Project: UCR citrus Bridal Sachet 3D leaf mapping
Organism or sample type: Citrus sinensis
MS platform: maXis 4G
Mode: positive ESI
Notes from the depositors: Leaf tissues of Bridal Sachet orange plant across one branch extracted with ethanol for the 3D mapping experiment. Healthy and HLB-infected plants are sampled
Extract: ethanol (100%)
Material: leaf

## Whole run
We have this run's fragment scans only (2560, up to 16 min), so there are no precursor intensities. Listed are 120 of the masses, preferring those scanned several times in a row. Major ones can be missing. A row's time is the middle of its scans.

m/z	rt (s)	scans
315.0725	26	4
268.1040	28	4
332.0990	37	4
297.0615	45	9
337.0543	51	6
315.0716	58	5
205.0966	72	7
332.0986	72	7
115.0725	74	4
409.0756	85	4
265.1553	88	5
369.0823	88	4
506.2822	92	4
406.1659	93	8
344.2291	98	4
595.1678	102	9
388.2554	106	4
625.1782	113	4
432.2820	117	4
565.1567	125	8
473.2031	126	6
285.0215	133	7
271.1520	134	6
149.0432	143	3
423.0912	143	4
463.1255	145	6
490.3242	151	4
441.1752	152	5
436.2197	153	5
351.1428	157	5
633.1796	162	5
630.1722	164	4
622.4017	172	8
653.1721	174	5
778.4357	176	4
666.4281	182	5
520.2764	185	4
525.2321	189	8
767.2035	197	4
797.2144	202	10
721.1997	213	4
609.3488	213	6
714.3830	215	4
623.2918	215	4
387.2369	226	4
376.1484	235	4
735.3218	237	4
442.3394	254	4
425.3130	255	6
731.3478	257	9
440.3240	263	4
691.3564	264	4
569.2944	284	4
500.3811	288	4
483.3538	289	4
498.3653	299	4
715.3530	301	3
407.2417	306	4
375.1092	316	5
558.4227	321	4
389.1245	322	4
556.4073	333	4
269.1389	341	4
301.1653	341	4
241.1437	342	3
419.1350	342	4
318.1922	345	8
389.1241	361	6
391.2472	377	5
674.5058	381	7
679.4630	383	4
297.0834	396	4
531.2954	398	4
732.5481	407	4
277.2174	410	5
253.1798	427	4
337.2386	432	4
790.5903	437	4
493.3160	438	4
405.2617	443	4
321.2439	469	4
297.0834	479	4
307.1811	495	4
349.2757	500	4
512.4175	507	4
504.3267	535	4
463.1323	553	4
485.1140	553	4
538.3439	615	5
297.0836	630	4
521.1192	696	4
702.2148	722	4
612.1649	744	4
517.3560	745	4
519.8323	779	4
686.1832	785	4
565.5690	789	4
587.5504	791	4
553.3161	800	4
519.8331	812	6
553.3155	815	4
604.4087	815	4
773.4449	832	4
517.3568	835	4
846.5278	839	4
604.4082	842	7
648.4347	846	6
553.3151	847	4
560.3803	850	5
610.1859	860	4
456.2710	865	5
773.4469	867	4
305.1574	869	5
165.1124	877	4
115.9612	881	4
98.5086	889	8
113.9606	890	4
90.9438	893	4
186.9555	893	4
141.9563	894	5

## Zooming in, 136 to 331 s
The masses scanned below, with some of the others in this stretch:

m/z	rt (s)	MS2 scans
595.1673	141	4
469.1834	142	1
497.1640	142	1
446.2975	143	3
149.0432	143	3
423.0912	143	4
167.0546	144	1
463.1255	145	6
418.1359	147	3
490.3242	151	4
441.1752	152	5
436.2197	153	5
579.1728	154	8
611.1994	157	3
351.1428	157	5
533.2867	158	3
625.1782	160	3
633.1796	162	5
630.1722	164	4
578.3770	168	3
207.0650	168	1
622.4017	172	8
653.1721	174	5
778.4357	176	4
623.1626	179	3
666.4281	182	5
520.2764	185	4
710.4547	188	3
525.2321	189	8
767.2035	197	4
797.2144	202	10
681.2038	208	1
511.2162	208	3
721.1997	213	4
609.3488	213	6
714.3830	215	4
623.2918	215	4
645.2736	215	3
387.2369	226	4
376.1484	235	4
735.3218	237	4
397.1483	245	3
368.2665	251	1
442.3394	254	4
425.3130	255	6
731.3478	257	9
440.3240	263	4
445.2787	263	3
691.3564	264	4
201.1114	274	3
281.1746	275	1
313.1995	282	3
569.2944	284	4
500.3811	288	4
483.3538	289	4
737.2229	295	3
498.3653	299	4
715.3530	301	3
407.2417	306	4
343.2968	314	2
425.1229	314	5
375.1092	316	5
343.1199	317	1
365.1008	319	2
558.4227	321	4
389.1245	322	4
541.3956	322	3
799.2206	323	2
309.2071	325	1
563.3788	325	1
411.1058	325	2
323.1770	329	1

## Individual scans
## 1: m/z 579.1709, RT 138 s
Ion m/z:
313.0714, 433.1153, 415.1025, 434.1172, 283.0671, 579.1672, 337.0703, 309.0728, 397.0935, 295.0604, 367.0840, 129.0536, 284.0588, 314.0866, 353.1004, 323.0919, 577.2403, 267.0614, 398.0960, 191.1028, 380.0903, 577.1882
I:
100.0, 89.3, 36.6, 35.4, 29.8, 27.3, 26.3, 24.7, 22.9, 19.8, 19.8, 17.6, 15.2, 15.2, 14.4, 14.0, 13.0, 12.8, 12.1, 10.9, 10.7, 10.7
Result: Ion C27H31O14+, likely [M+H]+ of C27H30O14; structure open.
Ranked candidates for C27H30O14 [M+H]+: 17% Vitexin-2''-O-rhamnoside, CC1OC(OC2C(c3c(O)cc(O)c4c(=O)cc(-c5ccc(O)cc5)oc34)OC(CO)C(O)C2O)C(O)C(O)C1O; 3% CC1OC(Oc2ccccc2-c2cc(=O)c3c(O)cc(O)c(C4OC(CO)C(O)C(O)C4O)c3o2)C(O)C(O)C1O; 3% Isovitexin 6''-rhamnoside, CC1OC(OCC2OC(c3c(O)cc4oc(-c5ccc(O)cc5)cc(=O)c4c3O)C(O)C(O)C2O)C(O)C(O)C1O; 77% not listed
Assigned peaks: 579.1672: precursor; 433.1153: C21H21O10+ (C6H10O4 lost); 415.1025: C21H19O9+ (C6H12O5 lost); 367.0840: C13H19O12+; 353.1004: C20H17O6+; 337.0703: C19H13O6+; 323.0919: C19H15O5+; 313.0714: C17H13O6+; 309.0728: C18H13O5+; 295.0604: C17H11O5+; 283.0671: C9H15O10+; 129.0536: C6H9O3+

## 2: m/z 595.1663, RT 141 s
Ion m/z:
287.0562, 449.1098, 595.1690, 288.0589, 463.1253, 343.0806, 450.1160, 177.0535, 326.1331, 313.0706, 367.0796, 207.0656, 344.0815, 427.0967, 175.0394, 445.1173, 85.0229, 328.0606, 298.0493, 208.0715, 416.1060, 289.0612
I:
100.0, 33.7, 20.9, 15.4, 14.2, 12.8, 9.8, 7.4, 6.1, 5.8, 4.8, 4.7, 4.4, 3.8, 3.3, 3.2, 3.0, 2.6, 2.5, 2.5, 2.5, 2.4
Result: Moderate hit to kaempferol-3-O-rutinoside, CC1OC(OCC2OC(Oc3c(-c4ccc(O)cc4)oc4cc(O)cc(O)c4c3=O)C(O)C(O)C2O)C(O)C(O)C1O; C27H30O15 as [M+H]+. The formula is firmer than the structure. The isomer Luteolin 7-rutinoside (CC1OC(OCC2OC(Oc3cc(O)c4c(=O)cc(-c5ccc(O)c(O)c5)oc4c3)C(O)C(O)C2O)C(O)C(O)C1O) fits about as well. (Phenylpropanoids and polyketides / Flavonoids).
Assigned peaks: 595.1690: precursor; 463.1253: C22H23O11+ (C5H8O4 lost); 449.1098: C21H21O11+ (C6H10O4 lost); 287.0562: C15H11O6+

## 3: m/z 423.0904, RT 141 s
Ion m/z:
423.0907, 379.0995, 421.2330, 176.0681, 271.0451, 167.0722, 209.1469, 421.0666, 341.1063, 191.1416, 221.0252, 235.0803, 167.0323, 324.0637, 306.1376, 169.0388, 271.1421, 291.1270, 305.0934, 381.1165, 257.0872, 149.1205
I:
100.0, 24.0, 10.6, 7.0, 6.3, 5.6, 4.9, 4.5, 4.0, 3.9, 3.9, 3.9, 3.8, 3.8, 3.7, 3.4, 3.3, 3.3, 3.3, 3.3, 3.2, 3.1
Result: Ion formula probably C17H20NaO11+. This scan alone may not settle the call.

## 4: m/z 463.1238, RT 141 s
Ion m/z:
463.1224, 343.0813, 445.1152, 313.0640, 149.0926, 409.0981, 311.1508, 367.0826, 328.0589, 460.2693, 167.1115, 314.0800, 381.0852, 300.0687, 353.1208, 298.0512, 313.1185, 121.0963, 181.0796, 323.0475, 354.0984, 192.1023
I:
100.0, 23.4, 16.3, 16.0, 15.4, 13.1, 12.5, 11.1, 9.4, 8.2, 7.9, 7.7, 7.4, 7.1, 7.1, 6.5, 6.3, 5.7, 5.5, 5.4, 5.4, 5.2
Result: Ion formula C22H23O11+; adduct and structure open. This scan alone may not settle the call.

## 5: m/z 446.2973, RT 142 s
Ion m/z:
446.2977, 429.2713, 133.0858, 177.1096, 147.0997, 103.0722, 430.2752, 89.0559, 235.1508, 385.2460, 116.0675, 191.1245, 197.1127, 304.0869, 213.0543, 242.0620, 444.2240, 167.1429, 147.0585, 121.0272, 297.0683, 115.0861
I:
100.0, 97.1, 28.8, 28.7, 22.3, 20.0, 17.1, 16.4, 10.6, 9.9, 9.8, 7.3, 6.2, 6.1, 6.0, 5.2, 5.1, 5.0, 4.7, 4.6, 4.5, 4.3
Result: [M+NH4]+ of C19H40O10; best candidate, uncertain: nonaethylene glycol monomethyl ether, COCCOCCOCCOCCOCCOCCOCCOCCOCCO. This scan alone may not settle the call.
Ranked candidates for C19H40O10 [M+NH4]+: 66% nonaethylene glycol monomethyl ether, COCCOCCOCCOCCOCCOCCOCCOCCOCCO; 34% not listed
Assigned peaks: 446.2977: precursor; 429.2713: C19H41O10+ (NH3 lost); 235.1508: C11H23O5+; 167.1429: C11H19O+; 147.0997: C7H15O3+; 133.0858: C6H13O3+; 121.0272: C7H5O2+

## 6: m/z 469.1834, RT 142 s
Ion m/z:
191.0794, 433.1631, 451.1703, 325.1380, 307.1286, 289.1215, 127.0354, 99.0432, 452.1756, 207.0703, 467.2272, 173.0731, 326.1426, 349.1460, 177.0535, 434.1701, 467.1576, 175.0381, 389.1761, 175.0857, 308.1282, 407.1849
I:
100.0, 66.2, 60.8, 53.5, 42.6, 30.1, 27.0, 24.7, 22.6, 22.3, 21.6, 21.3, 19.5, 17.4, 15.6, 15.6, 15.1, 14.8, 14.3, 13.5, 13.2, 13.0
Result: Precursor loses H2O to 451.1703, 2 H2O to 433.1631, C6H10O5 to 307.1286, C6H12O6 to 289.1215.

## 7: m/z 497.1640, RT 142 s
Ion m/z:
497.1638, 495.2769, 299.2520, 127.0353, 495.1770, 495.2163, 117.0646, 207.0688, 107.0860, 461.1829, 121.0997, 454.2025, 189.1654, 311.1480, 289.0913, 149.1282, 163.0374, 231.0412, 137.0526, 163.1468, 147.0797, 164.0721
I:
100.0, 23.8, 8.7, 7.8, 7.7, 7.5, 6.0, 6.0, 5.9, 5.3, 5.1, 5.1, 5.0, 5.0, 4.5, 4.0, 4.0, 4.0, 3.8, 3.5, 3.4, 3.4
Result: Precursor loses HCl to 461.1829. Fragments with one fitting formula: 117.0646 C4H9N2O2+, 107.0860 C8H11+.

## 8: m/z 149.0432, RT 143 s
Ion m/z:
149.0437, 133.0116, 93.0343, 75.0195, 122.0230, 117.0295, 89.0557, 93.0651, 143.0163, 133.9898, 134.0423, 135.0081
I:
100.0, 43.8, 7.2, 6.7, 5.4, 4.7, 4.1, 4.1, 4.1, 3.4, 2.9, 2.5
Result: Ion formula C4H6N4NaO+; adduct and structure open. This scan alone may not settle the call.

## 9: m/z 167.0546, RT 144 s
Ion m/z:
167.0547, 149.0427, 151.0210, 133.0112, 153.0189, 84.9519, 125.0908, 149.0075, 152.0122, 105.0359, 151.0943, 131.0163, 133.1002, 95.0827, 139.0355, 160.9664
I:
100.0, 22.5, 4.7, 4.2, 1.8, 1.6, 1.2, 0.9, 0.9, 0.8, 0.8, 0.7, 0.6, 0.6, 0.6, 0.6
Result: Ion C5H11O6+, likely [M+H]+ of C5H10O6; structure open. This scan alone may not settle the call.
Ranked candidates for C5H10O6 [M+H]+: 24% Xylonic acid, O=C(O)C(O)C(O)C(O)CO; 5% Xylan,Birch, OC1OC(O)C(O)C(O)C1O; 71% not listed
Assigned peaks: 167.0547: precursor; 149.0427: C5H9O5+ (H2O lost); 133.0112: C4H5O5+

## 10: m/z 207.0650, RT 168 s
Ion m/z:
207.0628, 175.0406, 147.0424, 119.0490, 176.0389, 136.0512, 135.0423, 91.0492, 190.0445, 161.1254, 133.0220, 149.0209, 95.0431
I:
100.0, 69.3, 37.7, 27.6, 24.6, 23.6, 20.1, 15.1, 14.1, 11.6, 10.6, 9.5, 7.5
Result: Ion formula C11H11O4+; adduct and structure open. This scan alone may not settle the call.

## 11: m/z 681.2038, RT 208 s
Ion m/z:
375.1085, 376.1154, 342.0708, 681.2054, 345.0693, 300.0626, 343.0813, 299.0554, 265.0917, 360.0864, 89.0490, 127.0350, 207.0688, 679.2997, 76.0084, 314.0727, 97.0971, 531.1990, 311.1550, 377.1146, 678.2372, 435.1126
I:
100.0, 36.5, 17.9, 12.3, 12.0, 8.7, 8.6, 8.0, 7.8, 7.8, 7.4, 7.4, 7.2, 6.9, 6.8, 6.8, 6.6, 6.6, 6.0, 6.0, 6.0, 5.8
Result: Ion formula C31H37O17+; adduct and structure open.
Assigned peaks: 681.2054: precursor; 435.1126: C17H23O13+; 343.0813: C18H15O7+; 299.0554: C16H11O6+; 265.0917: C10H17O8+

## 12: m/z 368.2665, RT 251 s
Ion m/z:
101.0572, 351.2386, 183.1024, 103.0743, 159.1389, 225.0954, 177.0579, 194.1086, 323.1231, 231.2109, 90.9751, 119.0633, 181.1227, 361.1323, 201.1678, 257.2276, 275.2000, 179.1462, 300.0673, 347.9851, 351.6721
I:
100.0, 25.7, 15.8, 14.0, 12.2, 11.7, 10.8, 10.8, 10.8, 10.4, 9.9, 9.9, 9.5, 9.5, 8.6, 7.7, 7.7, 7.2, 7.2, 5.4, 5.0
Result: Tentative formulas, best first: C23H34N3O+, score 0.33. Precursor loses NH3 to 351.2386. Fragments with one fitting formula: 159.1389 C9H19O2+.

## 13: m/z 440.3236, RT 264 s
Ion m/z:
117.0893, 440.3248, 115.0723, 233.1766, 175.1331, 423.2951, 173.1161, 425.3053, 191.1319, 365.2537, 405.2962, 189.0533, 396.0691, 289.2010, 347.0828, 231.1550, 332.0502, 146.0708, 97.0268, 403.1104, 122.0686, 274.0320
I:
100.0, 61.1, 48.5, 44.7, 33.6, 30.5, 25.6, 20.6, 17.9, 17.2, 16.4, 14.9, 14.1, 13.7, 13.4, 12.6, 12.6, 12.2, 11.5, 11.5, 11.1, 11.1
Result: Precursor loses NH3 to 423.2951.

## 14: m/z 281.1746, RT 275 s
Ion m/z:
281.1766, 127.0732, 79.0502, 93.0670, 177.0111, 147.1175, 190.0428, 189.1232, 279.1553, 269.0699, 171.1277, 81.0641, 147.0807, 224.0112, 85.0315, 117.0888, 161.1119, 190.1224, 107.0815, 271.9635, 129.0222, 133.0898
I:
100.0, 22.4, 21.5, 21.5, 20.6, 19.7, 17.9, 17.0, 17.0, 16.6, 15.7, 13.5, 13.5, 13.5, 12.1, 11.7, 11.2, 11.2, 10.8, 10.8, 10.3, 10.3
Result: Ion formula probably C16H25O4+. This scan alone may not settle the call. Some main peaks are unassigned, so the spectrum may be mixed.

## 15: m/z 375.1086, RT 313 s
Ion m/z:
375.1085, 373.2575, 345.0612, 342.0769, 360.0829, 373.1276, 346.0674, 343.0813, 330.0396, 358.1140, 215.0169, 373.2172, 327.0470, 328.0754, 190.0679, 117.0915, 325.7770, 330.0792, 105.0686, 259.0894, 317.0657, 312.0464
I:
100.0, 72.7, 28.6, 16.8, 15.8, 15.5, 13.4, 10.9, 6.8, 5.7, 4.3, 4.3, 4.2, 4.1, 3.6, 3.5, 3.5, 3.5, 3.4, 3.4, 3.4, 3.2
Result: Ion formula C19H19O8+; adduct and structure open. This scan alone may not settle the call.

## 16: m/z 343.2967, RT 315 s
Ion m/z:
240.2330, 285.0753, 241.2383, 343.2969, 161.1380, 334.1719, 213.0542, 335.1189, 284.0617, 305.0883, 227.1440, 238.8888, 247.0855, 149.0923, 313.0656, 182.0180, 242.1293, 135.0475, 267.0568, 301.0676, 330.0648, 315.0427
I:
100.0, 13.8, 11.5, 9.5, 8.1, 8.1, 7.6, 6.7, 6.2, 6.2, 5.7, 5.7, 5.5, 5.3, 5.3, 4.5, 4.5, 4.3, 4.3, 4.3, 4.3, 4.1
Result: Ion formula probably C19H39N2O3+.
Assigned peaks: 343.2969: precursor; 240.2330: C15H30NO+ (C4H9NO2 lost); 149.0923: C5H13N2O3+ (C14H26 lost)

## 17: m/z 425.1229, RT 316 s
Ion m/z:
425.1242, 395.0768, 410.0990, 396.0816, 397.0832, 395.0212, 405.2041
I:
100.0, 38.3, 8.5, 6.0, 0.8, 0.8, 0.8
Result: Tentative formulas, best first: C23H21O8+, score 0.35.

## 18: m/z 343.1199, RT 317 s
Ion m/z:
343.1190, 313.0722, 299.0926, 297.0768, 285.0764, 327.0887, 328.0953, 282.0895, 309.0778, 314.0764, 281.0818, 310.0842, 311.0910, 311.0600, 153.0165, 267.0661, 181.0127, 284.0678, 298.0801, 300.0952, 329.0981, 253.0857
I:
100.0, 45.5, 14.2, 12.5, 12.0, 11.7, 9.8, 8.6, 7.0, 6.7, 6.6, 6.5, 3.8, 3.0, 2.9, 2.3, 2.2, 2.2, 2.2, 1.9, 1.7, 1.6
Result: Scutellarein tetramethyl ether, C19H18O6, [M+H]+, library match (level 2). SMILES COc1ccc(-c2cc(=O)c3c(OC)c(OC)c(OC)cc3o2)cc1. Compound class: Flavonoids.
Assigned peaks: 343.1190: precursor; 313.0722: C17H13O6+ (C2H6 lost); 311.0910: C18H15O5+ (CH4O lost); 299.0926: C17H15O5+ (C2H4O lost); 297.0768: C17H13O5+ (C2H6O lost); 285.0764: C16H13O5+ (C3H6O lost); 281.0818: C17H13O4+ (C2H6O2 lost); 267.0661: C16H11O4+ (C3H8O2 lost); 253.0857: C16H13O3+ (C3H6O3 lost); 181.0127: C8H5O5+ (C11H14O lost); 153.0165: C7H5O4+ (C12H14O2 lost)

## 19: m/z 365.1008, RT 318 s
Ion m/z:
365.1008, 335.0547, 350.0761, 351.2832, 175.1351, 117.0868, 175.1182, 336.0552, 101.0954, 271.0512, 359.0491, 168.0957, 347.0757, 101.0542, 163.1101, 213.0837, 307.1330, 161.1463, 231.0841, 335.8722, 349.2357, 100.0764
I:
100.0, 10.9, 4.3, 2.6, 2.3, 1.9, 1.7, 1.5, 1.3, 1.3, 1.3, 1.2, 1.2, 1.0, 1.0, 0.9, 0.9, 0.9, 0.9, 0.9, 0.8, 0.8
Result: Appears at about the same time as scan 18, and the two masses fit one molecule, C19H18O6, as [M+H]+ there and [M+Na]+ here. So this ion is probably C19H18NaO6+.

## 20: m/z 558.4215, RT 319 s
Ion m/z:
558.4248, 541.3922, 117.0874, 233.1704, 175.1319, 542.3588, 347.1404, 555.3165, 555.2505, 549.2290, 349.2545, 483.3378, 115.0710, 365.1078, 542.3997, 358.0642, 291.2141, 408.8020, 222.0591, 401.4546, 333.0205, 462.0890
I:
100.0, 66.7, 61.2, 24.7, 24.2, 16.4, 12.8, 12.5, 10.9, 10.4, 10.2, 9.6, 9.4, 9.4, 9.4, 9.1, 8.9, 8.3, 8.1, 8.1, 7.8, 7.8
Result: Ion formula probably C27H60NO10+. Another ion of the same compound would help confirm this.

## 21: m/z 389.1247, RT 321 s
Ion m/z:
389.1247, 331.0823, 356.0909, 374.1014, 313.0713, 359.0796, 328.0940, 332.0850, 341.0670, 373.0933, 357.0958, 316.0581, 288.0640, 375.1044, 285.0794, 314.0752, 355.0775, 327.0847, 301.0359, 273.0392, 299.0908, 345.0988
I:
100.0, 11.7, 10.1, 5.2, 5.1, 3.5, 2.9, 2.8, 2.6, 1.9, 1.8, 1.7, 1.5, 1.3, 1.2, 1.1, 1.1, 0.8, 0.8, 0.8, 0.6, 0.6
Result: C20H20O8, [M+H]+: Artemetin or an isomer (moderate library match). COc1ccc(-c2oc3cc(OC)c(OC)c(O)c3c(=O)c2OC)cc1OC. Compound class: Phenylpropanoids and polyketides / Flavonoids.
Assigned peaks: 389.1247: precursor; 373.0933: C19H17O8+ (CH4 lost); 355.0775: C19H15O7+; 345.0988: C18H17O7+ (C2H4O lost); 341.0670: C18H13O7+; 331.0823: C17H15O7+ (C3H6O lost); 327.0847: C18H15O6+ (C2H6O2 lost); 313.0713: C17H13O6+ (C3H8O2 lost); 299.0908: C17H15O5+ (C3H6O3 lost)

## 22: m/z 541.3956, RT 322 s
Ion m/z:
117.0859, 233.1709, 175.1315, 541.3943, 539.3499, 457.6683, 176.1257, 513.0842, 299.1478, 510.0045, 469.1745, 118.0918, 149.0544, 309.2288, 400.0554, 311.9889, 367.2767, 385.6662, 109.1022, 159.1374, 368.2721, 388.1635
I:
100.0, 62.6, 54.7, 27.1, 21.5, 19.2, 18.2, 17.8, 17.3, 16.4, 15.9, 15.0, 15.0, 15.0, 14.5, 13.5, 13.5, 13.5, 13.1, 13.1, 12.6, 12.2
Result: Ion formula C27H57O10+; adduct and structure open. This scan alone may not settle the call. Some main peaks are unassigned, so the spectrum may be mixed.

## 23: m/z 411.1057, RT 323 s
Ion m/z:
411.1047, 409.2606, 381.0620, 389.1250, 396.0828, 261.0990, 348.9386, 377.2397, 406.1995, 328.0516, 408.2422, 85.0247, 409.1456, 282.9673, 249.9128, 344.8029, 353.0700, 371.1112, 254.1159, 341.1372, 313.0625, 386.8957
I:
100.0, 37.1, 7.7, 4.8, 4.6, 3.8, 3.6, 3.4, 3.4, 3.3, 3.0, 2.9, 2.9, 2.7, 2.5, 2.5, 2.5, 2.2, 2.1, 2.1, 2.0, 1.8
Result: Comes out with scan 21, and the two masses fit one molecule, C20H20O8, as [M+H]+ there and [M+Na]+ here. That would make the ion C20H20NaO8+.

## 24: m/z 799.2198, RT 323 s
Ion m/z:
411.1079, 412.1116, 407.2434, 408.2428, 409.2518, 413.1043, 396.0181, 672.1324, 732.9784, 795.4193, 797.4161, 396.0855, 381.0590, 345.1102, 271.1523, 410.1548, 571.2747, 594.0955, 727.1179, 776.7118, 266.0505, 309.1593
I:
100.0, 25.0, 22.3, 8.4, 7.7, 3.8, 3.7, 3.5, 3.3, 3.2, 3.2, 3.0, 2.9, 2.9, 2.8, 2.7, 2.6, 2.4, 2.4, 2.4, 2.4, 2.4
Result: Appears at about the same time as scan 21, and the two masses fit one molecule, C20H20O8, as [M+H]+ there and [2M+Na]+ here. So this ion is probably C40H40NaO16+.

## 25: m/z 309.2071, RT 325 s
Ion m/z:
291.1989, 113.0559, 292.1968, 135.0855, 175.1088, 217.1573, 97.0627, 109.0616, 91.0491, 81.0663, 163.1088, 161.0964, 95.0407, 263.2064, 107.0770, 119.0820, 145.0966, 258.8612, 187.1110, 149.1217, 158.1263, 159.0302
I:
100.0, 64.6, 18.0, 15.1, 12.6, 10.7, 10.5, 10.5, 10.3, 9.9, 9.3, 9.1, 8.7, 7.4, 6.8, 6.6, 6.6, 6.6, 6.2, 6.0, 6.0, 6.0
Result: Ion formula probably C18H29O4+. This scan alone may not settle the call. Some main peaks are unassigned, so the spectrum may be mixed.

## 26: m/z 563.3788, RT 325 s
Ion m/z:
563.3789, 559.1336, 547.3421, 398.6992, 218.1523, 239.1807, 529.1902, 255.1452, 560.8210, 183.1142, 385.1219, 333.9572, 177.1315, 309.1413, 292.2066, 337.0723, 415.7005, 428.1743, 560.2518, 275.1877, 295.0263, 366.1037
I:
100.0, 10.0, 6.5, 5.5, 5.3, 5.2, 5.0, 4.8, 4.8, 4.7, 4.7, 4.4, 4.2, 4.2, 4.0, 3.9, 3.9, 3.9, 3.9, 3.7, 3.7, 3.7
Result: Ion formula probably C27H56NaO10+. Another ion of the same compound would help confirm this.

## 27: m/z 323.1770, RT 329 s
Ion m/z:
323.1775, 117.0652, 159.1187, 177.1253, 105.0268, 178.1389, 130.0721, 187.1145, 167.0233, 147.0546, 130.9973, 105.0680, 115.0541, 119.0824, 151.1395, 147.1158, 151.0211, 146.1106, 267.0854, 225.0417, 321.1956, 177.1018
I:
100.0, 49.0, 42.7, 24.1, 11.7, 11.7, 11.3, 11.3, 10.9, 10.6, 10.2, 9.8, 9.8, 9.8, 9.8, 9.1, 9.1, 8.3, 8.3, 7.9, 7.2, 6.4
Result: Ion C20H23N2O2+, likely [M+H]+ of C20H22N2O2; structure open. This scan alone may not settle the call.
Ranked candidates for C20H22N2O2 [M+H]+: 5% 4-[3-(2-quinazolin-4-yloxyethyl)phenyl]butan-1-ol, OCCCCc1cccc(CCOc2ncnc3ccccc23)c1; 5% 4-[4-(2-quinazolin-4-yloxyethyl)phenyl]butan-1-ol, OCCCCc1ccc(CCOc2ncnc3ccccc23)cc1; 4% CC(C)(C)c1ccc(CCOc2ncnc3ccccc23)c(O)c1 (in silico); 3% CC(C)(CO)c1ccc(CCOc2ncnc3ccccc23)cc1 (in silico); 3% 1-[4-(2-quinazolin-4-yloxyethyl)phenyl]butan-1-ol, CCCC(O)c1ccc(CCOc2ncnc3ccccc23)cc1; 80% not listed
Assigned peaks: 323.1775: precursor; 177.1253: C12H17O+ (C8H6N2O lost); 177.1018: C10H13N2O+ (C10H10O lost); 147.1158: C11H15+ (C9H8N2O2 lost); 147.0546: C8H7N2O+ (C12H16O lost); 119.0824: C4H11N2O2+; 117.0652: C4H9N2O2+; 115.0541: C9H7+; 105.0680: C8H9+

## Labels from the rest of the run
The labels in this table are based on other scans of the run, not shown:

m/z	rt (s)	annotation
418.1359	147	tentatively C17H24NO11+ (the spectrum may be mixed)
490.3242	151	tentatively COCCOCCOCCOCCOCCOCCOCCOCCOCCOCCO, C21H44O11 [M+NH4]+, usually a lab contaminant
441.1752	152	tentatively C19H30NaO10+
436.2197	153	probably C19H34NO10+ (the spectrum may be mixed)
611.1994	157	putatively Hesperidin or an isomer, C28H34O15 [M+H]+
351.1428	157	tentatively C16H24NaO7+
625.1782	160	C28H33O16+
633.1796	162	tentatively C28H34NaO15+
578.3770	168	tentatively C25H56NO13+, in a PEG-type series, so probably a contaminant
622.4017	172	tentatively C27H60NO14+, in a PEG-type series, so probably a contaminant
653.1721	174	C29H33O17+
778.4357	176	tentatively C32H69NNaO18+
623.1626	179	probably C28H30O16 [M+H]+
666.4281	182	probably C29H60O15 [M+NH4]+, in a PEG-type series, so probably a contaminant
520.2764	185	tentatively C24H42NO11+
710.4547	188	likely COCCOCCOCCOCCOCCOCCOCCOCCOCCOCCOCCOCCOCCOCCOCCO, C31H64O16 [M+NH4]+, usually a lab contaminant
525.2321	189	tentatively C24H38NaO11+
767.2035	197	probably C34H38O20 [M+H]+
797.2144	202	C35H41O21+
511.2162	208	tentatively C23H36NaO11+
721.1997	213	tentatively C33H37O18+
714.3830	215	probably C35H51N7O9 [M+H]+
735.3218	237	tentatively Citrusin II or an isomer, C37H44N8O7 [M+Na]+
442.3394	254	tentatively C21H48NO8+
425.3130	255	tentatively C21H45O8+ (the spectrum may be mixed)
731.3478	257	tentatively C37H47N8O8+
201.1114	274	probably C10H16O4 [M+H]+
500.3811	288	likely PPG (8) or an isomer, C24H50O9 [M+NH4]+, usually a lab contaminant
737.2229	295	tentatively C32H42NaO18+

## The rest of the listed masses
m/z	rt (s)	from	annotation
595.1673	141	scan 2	tentatively kaempferol-3-O-rutinoside or an isomer, C27H30O15 [M+H]+
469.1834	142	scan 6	unlabelled
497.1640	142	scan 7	unlabelled
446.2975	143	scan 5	tentatively nonaethylene glycol monomethyl ether, C19H40O10 [M+NH4]+, usually a lab contaminant
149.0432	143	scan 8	probably C4H6N4NaO+
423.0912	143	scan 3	tentatively C17H20NaO11+
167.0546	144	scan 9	probably C5H10O6 [M+H]+
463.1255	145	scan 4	probably C22H23O11+
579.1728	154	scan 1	probably C27H30O14 [M+H]+
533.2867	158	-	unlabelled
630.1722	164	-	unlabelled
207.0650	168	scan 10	probably C11H11O4+
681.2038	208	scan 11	C31H37O17+
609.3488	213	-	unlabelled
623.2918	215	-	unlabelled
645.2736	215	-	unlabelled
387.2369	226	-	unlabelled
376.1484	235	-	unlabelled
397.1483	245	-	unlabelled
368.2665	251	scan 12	unlabelled
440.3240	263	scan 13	unlabelled
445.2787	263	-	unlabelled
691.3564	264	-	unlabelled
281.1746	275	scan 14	tentatively C16H25O4+ (the spectrum may be mixed)
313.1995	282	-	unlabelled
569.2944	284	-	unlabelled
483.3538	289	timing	probably [M+H]+ of the molecule that gives 500.3811 (likely PPG (8) or an isomer), usually a lab contaminant
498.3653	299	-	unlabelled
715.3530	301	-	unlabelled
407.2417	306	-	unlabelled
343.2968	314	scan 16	tentatively C19H39N2O3+
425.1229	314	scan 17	unlabelled
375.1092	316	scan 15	probably C19H19O8+
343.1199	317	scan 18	putatively Scutellarein tetramethyl ether, C19H18O6 [M+H]+
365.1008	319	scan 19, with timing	probably [M+Na]+ of the molecule that gives 343.1199 (putatively Scutellarein tetramethyl ether)
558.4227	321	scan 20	tentatively C27H60NO10+
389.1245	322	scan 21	tentatively Artemetin or an isomer, C20H20O8 [M+H]+
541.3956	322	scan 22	probably C27H57O10+ (the spectrum may be mixed)
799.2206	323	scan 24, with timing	probably [2M+Na]+ of the molecule that gives 389.1245 (tentatively Artemetin or an isomer)
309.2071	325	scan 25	tentatively C18H29O4+ (the spectrum may be mixed)
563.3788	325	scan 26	tentatively C27H56NaO10+
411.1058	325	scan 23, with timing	probably [M+Na]+ of the molecule that gives 389.1245 (tentatively Artemetin or an isomer)
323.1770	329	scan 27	probably C20H22N2O2 [M+H]+

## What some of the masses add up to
- At 288 s, 2 masses probably come from one molecule, likely PPG (8) or an isomer (C24H50O9), usually a lab contaminant: 500.3811 [M+NH4]+ and 483.3538 [M+H]+.
- At 317 s, 2 masses probably come from one molecule, putatively Scutellarein tetramethyl ether (C19H18O6): 343.1199 [M+H]+ and 365.1008 [M+Na]+.
- At 322 s, 3 masses probably come from one molecule, tentatively Artemetin or an isomer (C20H20O8): 389.1245 [M+H]+, 411.1058 [M+Na]+ and 799.2206 [2M+Na]+.